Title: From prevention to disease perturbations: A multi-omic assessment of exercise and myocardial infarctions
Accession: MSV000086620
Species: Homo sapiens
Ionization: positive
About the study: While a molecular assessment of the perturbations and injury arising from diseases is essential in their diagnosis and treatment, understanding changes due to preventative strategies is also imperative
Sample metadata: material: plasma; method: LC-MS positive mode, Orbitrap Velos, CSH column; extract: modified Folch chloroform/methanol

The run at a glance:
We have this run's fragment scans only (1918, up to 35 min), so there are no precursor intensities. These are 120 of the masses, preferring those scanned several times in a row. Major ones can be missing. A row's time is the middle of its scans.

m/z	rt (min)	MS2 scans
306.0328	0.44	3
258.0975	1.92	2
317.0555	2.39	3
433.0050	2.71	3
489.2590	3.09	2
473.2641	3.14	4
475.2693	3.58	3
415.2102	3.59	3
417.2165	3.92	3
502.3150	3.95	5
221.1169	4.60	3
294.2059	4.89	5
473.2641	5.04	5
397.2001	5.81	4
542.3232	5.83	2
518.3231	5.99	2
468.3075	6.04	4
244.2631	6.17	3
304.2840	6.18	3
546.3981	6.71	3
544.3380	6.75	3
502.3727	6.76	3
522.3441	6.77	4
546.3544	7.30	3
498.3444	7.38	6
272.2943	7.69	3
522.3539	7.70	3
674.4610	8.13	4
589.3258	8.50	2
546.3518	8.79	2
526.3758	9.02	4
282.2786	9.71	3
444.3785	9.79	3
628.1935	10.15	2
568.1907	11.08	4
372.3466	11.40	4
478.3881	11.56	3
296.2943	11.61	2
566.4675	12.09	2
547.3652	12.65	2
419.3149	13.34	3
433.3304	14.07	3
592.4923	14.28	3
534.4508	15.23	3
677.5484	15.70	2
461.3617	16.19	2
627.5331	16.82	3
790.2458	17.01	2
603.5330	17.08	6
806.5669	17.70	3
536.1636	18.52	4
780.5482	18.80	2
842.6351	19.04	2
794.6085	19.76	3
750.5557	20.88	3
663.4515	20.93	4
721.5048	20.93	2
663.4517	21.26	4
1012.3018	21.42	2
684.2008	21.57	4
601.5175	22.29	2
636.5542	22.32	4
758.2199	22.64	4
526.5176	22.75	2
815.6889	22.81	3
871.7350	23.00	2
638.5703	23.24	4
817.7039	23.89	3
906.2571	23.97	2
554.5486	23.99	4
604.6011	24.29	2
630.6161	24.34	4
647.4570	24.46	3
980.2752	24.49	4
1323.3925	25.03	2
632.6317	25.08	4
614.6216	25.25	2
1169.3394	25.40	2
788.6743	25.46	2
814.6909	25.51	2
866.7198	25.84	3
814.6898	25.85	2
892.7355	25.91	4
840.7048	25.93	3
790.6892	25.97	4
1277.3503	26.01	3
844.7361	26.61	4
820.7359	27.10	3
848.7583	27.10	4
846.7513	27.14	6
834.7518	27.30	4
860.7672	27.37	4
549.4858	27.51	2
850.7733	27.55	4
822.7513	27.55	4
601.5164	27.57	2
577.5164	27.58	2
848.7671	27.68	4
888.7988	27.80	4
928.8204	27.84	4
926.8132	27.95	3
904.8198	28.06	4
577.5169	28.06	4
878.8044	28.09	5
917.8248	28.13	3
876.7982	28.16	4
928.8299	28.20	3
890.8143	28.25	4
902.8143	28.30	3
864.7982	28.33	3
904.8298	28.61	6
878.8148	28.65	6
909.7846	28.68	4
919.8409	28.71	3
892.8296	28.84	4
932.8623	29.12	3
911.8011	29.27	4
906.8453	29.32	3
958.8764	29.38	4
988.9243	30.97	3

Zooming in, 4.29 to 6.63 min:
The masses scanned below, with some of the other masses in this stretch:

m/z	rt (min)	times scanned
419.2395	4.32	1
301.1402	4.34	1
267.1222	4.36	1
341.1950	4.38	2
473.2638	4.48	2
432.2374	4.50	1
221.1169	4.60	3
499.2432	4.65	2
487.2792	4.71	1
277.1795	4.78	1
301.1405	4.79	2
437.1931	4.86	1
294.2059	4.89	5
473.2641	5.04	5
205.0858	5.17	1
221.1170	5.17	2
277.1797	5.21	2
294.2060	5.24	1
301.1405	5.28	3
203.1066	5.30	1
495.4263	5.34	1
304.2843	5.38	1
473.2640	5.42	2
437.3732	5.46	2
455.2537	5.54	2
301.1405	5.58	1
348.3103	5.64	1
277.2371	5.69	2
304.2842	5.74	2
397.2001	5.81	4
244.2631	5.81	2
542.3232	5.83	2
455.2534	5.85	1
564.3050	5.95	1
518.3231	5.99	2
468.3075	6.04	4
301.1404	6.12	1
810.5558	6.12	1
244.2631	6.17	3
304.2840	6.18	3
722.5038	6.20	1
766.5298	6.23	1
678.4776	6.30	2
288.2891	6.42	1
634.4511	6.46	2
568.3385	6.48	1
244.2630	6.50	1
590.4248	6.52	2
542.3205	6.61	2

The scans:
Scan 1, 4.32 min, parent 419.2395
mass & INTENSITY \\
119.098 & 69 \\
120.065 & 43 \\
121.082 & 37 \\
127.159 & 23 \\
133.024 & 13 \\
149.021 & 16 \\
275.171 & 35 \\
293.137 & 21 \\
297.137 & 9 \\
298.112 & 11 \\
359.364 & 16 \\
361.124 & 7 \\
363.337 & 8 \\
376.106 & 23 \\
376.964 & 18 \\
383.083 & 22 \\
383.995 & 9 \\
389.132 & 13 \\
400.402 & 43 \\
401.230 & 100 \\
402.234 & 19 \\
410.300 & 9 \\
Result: Ion formula probably C22H36NaO6+.

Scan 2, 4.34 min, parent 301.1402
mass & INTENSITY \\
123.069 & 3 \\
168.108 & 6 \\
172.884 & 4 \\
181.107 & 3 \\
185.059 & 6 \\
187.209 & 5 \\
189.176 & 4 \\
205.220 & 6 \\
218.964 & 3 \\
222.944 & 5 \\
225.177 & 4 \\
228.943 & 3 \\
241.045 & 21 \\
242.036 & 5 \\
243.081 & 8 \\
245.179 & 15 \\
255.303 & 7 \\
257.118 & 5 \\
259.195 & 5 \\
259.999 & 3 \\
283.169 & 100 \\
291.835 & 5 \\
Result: Ion formula probably C16H22NaO4+. A better scan would help confirm this.

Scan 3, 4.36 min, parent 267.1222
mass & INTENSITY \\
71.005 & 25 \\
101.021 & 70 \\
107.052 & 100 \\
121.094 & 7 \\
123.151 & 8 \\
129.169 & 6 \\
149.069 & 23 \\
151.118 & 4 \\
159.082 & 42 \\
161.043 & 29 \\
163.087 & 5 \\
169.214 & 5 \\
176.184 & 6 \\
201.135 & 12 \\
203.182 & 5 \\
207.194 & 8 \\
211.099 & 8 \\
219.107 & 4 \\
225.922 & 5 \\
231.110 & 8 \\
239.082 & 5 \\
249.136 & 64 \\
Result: Ion formula probably C14H19O5+. The call may need more than this one scan. Much of the strong signal is not assigned to this ion.

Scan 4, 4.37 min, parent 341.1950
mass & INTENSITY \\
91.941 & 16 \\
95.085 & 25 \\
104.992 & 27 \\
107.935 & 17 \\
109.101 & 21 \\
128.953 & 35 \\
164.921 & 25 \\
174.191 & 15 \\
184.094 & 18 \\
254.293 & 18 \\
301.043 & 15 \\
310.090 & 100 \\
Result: Small ions: 109.101 C8H13+, 95.085 C7H11+.

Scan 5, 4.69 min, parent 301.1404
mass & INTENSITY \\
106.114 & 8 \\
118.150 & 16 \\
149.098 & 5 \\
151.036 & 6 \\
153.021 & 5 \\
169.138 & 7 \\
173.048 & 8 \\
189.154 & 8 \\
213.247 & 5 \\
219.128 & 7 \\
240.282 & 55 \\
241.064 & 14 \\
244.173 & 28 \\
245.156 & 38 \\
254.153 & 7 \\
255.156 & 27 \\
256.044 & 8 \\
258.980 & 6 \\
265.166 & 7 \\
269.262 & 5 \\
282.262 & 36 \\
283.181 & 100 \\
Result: Ion formula probably C16H22NaO4+.

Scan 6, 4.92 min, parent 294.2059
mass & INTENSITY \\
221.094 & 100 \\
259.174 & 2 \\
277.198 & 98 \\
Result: The ion is C17H28NO3+. A better scan would help confirm this. Much of the strong signal is not assigned to this ion.

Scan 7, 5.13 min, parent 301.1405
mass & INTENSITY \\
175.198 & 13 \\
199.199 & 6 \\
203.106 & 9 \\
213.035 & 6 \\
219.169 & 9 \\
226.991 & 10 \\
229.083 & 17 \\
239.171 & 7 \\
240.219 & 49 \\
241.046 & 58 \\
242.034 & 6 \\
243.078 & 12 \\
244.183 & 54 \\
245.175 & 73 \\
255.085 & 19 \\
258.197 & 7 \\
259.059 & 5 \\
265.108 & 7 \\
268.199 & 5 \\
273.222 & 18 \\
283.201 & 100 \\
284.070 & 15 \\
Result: Ion formula probably C16H22NaO4+. This ion alone may not settle the call.

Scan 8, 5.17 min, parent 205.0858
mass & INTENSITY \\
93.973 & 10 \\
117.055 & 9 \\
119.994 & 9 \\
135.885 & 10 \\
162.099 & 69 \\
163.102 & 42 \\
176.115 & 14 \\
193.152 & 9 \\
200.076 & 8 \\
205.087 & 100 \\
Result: Ion formula probably C12H13O3+. A better scan would help confirm this.

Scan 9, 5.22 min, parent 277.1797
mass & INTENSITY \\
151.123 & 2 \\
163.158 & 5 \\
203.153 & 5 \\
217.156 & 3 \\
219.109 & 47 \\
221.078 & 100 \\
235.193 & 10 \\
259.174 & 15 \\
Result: The ion is C17H25O3+. A better scan would help confirm this. Much of the strong signal is not assigned to this ion.

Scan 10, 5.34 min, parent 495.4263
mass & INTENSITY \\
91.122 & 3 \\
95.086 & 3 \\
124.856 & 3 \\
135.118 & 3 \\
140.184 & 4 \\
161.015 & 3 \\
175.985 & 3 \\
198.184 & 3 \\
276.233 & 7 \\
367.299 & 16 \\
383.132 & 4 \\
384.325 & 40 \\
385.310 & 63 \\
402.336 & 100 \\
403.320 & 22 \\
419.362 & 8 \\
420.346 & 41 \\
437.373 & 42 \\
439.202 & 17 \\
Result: Ranked ion formulas (unconfirmed): C28H55N4O3+ 0.09.

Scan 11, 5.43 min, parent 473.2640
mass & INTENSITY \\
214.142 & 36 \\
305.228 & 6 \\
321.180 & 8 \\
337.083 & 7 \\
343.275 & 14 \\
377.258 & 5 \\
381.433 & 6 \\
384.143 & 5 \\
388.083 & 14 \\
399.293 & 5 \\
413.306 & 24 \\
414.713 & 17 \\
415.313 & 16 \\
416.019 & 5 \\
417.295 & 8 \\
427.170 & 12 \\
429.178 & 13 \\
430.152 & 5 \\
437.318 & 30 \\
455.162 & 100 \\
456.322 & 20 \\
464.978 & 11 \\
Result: Ion formula probably C26H37N2O6+. A better scan would help confirm this. Much of the strong signal is not assigned to this ion.

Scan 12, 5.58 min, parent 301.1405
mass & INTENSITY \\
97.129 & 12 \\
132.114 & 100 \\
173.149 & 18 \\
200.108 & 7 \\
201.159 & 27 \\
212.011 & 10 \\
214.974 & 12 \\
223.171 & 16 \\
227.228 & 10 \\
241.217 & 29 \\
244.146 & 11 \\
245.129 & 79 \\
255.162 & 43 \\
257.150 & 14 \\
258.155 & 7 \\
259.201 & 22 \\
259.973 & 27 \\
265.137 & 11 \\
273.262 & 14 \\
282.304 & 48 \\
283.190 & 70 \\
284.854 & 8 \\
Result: Ion formula probably C16H22NaO4+. A better scan would help confirm this.

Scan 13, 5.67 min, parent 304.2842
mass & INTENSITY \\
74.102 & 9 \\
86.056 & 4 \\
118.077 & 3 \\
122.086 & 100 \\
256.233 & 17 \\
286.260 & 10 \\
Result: Ion formula probably C17H38NO3+. A better scan would help confirm this. Much of the strong signal is not assigned to this ion.

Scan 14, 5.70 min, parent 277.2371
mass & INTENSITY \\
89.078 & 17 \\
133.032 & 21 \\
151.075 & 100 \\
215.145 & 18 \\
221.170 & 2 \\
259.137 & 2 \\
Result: The ion is C15H33O4+. A better scan would help confirm this.

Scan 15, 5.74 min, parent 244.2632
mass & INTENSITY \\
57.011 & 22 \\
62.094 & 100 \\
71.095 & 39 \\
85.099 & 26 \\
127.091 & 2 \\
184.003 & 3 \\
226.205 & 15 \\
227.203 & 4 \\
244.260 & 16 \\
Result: Ion formula probably C15H34NO+. A better scan would help confirm this. Much of the strong signal is not assigned to this ion.

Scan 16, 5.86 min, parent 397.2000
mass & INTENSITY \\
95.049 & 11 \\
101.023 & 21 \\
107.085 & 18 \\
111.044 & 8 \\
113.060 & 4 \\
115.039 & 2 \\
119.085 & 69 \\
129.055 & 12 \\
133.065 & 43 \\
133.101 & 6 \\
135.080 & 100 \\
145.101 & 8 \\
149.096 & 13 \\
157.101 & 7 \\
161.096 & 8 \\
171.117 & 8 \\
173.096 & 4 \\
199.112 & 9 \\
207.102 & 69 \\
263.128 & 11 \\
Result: Ion formula probably C24H29O5+. Estimated probability 0.58.
Chance of each structure for C24H30O6 [M+H-H2O]+: Dimethyldibenzylidene sorbitol, Cc1ccc(C2OC3COC(c4ccc(C)c(C)c4)OC3C(C(O)CO)O2)cc1C: 0.10 | Cc1cc(C)cc(C2OC3COC(c4cc(C)cc(C)c4)OC3C(C(O)CO)O2)c1: 0.03 | other: 0.87
Peak assignments: 95.049 = C6H7O+ | 101.023 = C4H5O3+ | 107.085 = C8H11+ | 111.044 = C6H7O2+ | 113.060 = C6H9O2+ | 119.085 = C9H11+ | 129.055 = C6H9O3+ | 133.065 = C9H9O+ | 133.101 = C10H13+ | 135.080 = C9H11O+ | 145.101 = C11H13+ | 149.096 = C10H13O+ | 157.101 = C12H13+ | 161.096 = C11H13O+ | 171.117 = C13H15+ | 199.112 = C14H15O+ (loss of C10H14O4) | 207.102 = C12H15O3+ (loss of C12H14O2) | 263.128 = C15H19O4+ (loss of C9H10O)

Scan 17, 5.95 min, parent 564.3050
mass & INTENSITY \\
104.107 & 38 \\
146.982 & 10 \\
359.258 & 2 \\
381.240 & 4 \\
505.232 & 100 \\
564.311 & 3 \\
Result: Likely the lipid LPC 20:5 (C28H48NO7P, [M+Na]+). Estimated probability 0.72.
Peak assignments: 104.107 = C5H14NO+ | 146.982 = C2H5NaO4P+ | 505.232 = C25H39NaO7P+ (loss of C3H9N) | 564.311 = precursor

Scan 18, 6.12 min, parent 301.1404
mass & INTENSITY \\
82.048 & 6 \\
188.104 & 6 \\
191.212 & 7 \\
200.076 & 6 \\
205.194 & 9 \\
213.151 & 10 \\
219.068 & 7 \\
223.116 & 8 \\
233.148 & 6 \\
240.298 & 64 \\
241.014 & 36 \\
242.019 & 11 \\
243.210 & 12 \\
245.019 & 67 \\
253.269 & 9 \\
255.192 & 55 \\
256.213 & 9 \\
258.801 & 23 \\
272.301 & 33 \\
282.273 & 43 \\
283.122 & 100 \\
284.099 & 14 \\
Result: The ion is C16H22NaO4+. This ion alone may not settle the call.

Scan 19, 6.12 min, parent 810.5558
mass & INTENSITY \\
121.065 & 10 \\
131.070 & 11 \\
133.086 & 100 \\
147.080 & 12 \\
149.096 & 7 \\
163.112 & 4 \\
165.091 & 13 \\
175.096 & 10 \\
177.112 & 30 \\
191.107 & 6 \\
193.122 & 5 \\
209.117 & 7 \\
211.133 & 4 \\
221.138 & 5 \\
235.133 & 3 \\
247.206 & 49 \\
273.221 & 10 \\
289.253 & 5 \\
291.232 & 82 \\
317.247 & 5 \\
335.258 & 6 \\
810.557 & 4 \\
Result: Tentatively CCCCCCCCCc1ccc(OCCOCCOCCOCCOCCOCCOCCOCCOCCOCCOCCOCCOCCO)cc1 or a related isomer (C41H76O14, [M+NH4]+). Estimated probability 0.53.
Chance of each structure for C41H76O14 [M+NH4]+: CCCCCCCCCc1ccc(OCCOCCOCCOCCOCCOCCOCCOCCOCCOCCOCCOCCOCCO)cc1: 0.38 | CCC(C)CCC(CC)c1ccc(OCCOCCOCCOCCOCCOCCOCCOCCOCCOCCOCCOCCOCCO)cc1: 0.06 | CCCCCCC(C)(C)c1ccc(OCCOCCOCCOCCOCCOCCOCCOCCOCCOCCOCCOCCOCCO)cc1: 0.05 | CCCCCC(C)(CC)c1ccc(OCCOCCOCCOCCOCCOCCOCCOCCOCCOCCOCCOCCOCCO)cc1: 0.04 | other: 0.47
Peak assignments: 121.065 = C8H9O+ | 131.070 = C6H11O3+ | 133.086 = C6H13O3+ | 147.080 = C10H11O+ | 149.096 = C10H13O+ | 165.091 = C10H13O2+ | 175.096 = C8H15O4+ | 177.112 = C8H17O4+ | 191.107 = C12H15O2+ | 193.122 = C12H17O2+ | 209.117 = C12H17O3+ | 221.138 = C10H21O5+ | 247.206 = C17H27O+ | 273.221 = C19H29O+ | 289.253 = C20H33O+ | 291.232 = C19H31O2+ | 317.247 = C21H33O2+ | 335.258 = C21H35O3+ | 810.557 = precursor

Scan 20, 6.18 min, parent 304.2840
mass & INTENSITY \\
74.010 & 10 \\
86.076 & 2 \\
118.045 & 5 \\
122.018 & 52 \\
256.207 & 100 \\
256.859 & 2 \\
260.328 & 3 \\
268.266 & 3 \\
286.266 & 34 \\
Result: Ion formula probably C17H38NO3+. A better scan would help confirm this. Much of the strong signal is not assigned to this ion.

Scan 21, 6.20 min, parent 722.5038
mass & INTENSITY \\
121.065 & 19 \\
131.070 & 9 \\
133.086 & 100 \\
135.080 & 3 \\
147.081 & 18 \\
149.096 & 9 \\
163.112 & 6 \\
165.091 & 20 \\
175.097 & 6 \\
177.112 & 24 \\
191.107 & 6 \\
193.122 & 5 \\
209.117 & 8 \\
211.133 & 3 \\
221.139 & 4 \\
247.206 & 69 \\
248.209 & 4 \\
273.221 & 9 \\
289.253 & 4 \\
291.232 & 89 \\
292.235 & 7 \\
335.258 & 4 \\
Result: Tentatively CCCCCCCCCc1ccc(OCCOCCOCCOCCOCCOCCOCCOCCOCCOCCOCCO)cc1 or a related isomer (C37H68O12, [M+NH4]+). Estimated probability 0.53.
Chance of each structure for C37H68O12 [M+NH4]+: CCCCCCCCCc1ccc(OCCOCCOCCOCCOCCOCCOCCOCCOCCOCCOCCO)cc1: 0.39 | CCCCCCC(C)(C)c1ccc(OCCOCCOCCOCCOCCOCCOCCOCCOCCOCCOCCO)cc1: 0.05 | CCC(C)CCC(CC)c1ccc(OCCOCCOCCOCCOCCOCCOCCOCCOCCOCCOCCO)cc1: 0.05 | CCCCCC(C)(CC)c1ccc(OCCOCCOCCOCCOCCOCCOCCOCCOCCOCCOCCO)cc1: 0.04 | other: 0.47
Peak assignments: 121.065 = C8H9O+ | 131.070 = C6H11O3+ | 133.086 = C6H13O3+ | 147.081 = C10H11O+ | 149.096 = C10H13O+ | 163.112 = C11H15O+ | 165.091 = C10H13O2+ | 175.097 = C8H15O4+ | 177.112 = C8H17O4+ | 191.107 = C12H15O2+ | 193.122 = C12H17O2+ | 209.117 = C12H17O3+ | 247.206 = C17H27O+ | 273.221 = C19H29O+ | 289.253 = C20H33O+ | 291.232 = C19H31O2+

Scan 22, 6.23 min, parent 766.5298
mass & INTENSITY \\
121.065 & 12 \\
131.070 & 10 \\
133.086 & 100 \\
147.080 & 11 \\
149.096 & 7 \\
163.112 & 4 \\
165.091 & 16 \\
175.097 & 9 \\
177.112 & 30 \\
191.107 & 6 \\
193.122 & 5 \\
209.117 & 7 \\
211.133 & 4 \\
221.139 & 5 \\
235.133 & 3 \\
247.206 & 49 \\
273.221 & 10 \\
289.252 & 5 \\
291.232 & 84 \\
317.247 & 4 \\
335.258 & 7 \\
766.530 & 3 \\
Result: Tentatively CCCCCCCCCc1ccc(OCCOCCOCCOCCOCCOCCOCCOCCOCCOCCOCCOCCO)cc1 or a related isomer (C39H72O13, [M+NH4]+). Estimated probability 0.53. Likely class: Phenol ethers.
Chance of each structure for C39H72O13 [M+NH4]+: CCCCCCCCCc1ccc(OCCOCCOCCOCCOCCOCCOCCOCCOCCOCCOCCOCCO)cc1: 0.36 | CCC(C)CCC(CC)c1ccc(OCCOCCOCCOCCOCCOCCOCCOCCOCCOCCOCCOCCO)cc1: 0.04 | CCCCCCC(C)(C)c1ccc(OCCOCCOCCOCCOCCOCCOCCOCCOCCOCCOCCOCCO)cc1: 0.03 | other: 0.57
Peak assignments: 121.065 = C8H9O+ | 131.070 = C6H11O3+ | 133.086 = C6H13O3+ | 147.080 = C10H11O+ | 149.096 = C10H13O+ | 165.091 = C10H13O2+ | 175.097 = C8H15O4+ | 177.112 = C8H17O4+ | 191.107 = C12H15O2+ | 193.122 = C12H17O2+ | 209.117 = C12H17O3+ | 221.139 = C10H21O5+ | 247.206 = C17H27O+ | 273.221 = C19H29O+ | 289.252 = C20H33O+ | 291.232 = C19H31O2+ | 317.247 = C21H33O2+ | 335.258 = C21H35O3+ | 766.530 = precursor

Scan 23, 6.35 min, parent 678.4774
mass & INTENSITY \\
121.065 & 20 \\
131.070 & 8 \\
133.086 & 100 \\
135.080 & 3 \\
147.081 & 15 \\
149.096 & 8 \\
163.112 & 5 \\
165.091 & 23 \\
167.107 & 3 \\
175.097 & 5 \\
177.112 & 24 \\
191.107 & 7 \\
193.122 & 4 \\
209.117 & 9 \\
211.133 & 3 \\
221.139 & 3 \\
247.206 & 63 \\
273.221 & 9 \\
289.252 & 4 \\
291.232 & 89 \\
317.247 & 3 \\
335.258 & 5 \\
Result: Tentatively CCCCCCCCCc1ccc(OCCOCCOCCOCCOCCOCCOCCOCCOCCOCCO)cc1 or a related isomer (C35H64O11, [M+NH4]+). Estimated probability 0.53.
Chance of each structure for C35H64O11 [M+NH4]+: CCCCCCCCCc1ccc(OCCOCCOCCOCCOCCOCCOCCOCCOCCOCCO)cc1: 0.34 | CC(C)CC(C)CC(C)c1ccc(OCCOCCOCCOCCOCCOCCOCCOCCOCCOCCO)cc1: 0.06 | CCC(C)CCC(CC)c1ccc(OCCOCCOCCOCCOCCOCCOCCOCCOCCOCCO)cc1: 0.06 | CCCCCCC(C)(C)c1ccc(OCCOCCOCCOCCOCCOCCOCCOCCOCCOCCO)cc1: 0.04 | CC(C)CCCCCCc1ccc(OCCOCCOCCOCCOCCOCCOCCOCCOCCOCCO)cc1: 0.03 | other: 0.47
Peak assignments: 121.065 = C8H9O+ | 131.070 = C6H11O3+ | 133.086 = C6H13O3+ | 147.081 = C10H11O+ | 149.096 = C10H13O+ | 163.112 = C11H15O+ | 165.091 = C10H13O2+ | 175.097 = C8H15O4+ | 177.112 = C8H17O4+ | 191.107 = C12H15O2+ | 193.122 = C12H17O2+ | 209.117 = C12H17O3+ | 247.206 = C17H27O+ | 273.221 = C19H29O+ | 289.252 = C20H33O+ | 291.232 = C19H31O2+ | 335.258 = C21H35O3+

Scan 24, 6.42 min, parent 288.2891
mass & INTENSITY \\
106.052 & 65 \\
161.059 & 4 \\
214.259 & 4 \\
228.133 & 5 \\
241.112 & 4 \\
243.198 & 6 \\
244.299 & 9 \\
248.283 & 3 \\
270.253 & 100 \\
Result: Ion formula probably C17H38NO2+.

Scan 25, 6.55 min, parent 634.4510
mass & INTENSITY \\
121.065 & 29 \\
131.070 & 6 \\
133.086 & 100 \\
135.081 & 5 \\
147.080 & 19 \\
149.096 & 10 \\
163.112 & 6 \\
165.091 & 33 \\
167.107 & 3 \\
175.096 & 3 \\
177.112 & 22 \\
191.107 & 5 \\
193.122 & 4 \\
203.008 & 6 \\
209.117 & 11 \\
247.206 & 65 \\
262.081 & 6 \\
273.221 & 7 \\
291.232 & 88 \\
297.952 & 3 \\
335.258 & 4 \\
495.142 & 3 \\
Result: [M+NH4]+ of C33H60O10; best candidate, uncertain: Nonoxynol-9, CCCCCCCCCc1ccc(OCCOCCOCCOCCOCCOCCOCCOCCOCCO)cc1. Estimated probability 0.52.
Chance of each structure for C33H60O10 [M+NH4]+: Nonoxynol-9, CCCCCCCCCc1ccc(OCCOCCOCCOCCOCCOCCOCCOCCOCCO)cc1: 0.52 | CCC(C)CCC(CC)c1ccc(OCCOCCOCCOCCOCCOCCOCCOCCOCCO)cc1: 0.07 | CCC(C)CC(C)(CC)c1ccc(OCCOCCOCCOCCOCCOCCOCCOCCOCCO)cc1: 0.06 | CCCCCCC(C)(C)c1ccc(OCCOCCOCCOCCOCCOCCOCCOCCOCCO)cc1: 0.05 | other: 0.30
Peak assignments: 121.065 = C8H9O+ | 131.070 = C6H11O3+ | 133.086 = C6H13O3+ | 135.081 = C9H11O+ | 147.080 = C10H11O+ | 149.096 = C10H13O+ | 163.112 = C11H15O+ | 165.091 = C10H13O2+ | 177.112 = C8H17O4+ | 191.107 = C12H15O2+ | 193.122 = C12H17O2+ | 209.117 = C12H17O3+ | 247.206 = C17H27O+ | 273.221 = C19H29O+ | 291.232 = C19H31O2+

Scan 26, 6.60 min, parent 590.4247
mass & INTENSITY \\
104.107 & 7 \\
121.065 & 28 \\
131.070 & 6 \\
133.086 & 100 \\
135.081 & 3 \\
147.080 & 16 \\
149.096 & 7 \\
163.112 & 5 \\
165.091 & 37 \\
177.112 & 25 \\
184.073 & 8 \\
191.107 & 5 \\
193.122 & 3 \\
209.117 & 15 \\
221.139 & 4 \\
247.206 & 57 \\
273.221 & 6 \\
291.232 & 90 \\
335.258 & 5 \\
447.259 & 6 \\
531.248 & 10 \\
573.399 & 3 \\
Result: Tentatively CCCCCCCCCc1ccc(OCCOCCOCCOCCOCCOCCOCCOCCO)cc1 or a related isomer (C31H56O9, [M+NH4]+). Estimated probability 0.52. Likely class: Phenol ethers.
Chance of each structure for C31H56O9 [M+NH4]+: CCCCCCCCCc1ccc(OCCOCCOCCOCCOCCOCCOCCOCCO)cc1: 0.40 | CCCCCCC(C)(C)c1ccc(OCCOCCOCCOCCOCCOCCOCCOCCO)cc1: 0.08 | CCCCC(CCCC)c1ccc(OCCOCCOCCOCCOCCOCCOCCOCCO)cc1: 0.04 | CCC(C)CCC(CC)c1ccc(OCCOCCOCCOCCOCCOCCOCCOCCO)cc1: 0.04 | other: 0.44
Peak assignments: 121.065 = C8H9O+ | 131.070 = C6H11O3+ | 147.080 = C10H11O+ | 149.096 = C10H13O+ | 163.112 = C11H15O+ | 165.091 = C10H13O2+ | 191.107 = C12H15O2+ | 209.117 = C12H17O3+ | 247.206 = C17H27O+ | 273.221 = C19H29O+ | 291.232 = C19H31O2+ | 447.259 = C22H39O9+ (loss of C9H21N)

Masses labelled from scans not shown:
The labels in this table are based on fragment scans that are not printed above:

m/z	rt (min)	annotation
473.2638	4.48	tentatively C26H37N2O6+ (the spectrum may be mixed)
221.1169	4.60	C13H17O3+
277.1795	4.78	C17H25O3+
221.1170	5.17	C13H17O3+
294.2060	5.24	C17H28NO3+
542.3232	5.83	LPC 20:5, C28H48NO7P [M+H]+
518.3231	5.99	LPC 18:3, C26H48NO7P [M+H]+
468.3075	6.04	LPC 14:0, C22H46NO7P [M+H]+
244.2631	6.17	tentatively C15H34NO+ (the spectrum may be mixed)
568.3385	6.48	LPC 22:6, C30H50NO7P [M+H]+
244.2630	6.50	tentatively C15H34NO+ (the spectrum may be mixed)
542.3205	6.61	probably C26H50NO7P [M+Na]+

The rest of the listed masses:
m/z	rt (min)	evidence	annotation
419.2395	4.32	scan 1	tentatively C22H36NaO6+
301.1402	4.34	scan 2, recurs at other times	tentatively C16H22NaO4+ (perhaps background, or a peak's tail)
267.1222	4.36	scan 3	tentatively C14H19O5+ (the spectrum may be mixed)
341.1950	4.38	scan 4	unlabelled
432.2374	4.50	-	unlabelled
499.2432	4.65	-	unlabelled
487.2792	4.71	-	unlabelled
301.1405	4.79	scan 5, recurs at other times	tentatively C16H22NaO4+ (perhaps background, or a peak's tail)
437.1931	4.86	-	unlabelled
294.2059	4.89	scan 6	probably C17H28NO3+ (the spectrum may be mixed)
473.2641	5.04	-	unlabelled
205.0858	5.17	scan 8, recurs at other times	tentatively C12H13O3+ (perhaps background, or a peak's tail)
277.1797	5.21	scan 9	probably C17H25O3+ (the spectrum may be mixed)
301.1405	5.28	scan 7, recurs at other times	tentatively C16H22NaO4+ (perhaps background, or a peak's tail)
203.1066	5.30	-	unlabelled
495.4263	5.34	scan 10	unlabelled
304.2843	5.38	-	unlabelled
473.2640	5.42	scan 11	tentatively C26H37N2O6+ (the spectrum may be mixed)
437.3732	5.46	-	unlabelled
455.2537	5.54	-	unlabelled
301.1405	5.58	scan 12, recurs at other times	tentatively C16H22NaO4+ (perhaps background, or a peak's tail)
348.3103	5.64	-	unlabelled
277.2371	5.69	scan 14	probably C15H33O4+
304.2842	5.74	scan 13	tentatively C17H38NO3+ (the spectrum may be mixed)
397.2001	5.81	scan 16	tentatively C24H29O5+
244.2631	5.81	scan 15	tentatively C15H34NO+ (the spectrum may be mixed)
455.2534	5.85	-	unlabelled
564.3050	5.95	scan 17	likely LPC 20:5, C28H48NO7P [M+Na]+
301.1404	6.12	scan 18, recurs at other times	probably C16H22NaO4+ (perhaps background, or a peak's tail)
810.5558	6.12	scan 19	tentatively CCCCCCCCCc1ccc(OCCOCCOCCOCCOCCOCCOCCOCCOCCOCCOCCOCCOCCO)cc1 or an isomer, C41H76O14 [M+NH4]+, usually a lab contaminant
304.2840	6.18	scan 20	tentatively C17H38NO3+ (the spectrum may be mixed)
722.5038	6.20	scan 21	tentatively CCCCCCCCCc1ccc(OCCOCCOCCOCCOCCOCCOCCOCCOCCOCCOCCO)cc1 or an isomer, C37H68O12 [M+NH4]+, usually a lab contaminant
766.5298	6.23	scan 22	tentatively CCCCCCCCCc1ccc(OCCOCCOCCOCCOCCOCCOCCOCCOCCOCCOCCOCCO)cc1 or an isomer, C39H72O13 [M+NH4]+, usually a lab contaminant
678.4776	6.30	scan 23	tentatively CCCCCCCCCc1ccc(OCCOCCOCCOCCOCCOCCOCCOCCOCCOCCO)cc1 or an isomer, C35H64O11 [M+NH4]+, usually a lab contaminant
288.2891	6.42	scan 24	tentatively C17H38NO2+
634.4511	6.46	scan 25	tentatively Nonoxynol-9, C33H60O10 [M+NH4]+, usually a lab contaminant
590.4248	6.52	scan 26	tentatively CCCCCCCCCc1ccc(OCCOCCOCCOCCOCCOCCOCCOCCO)cc1 or an isomer, C31H56O9 [M+NH4]+, usually a lab contaminant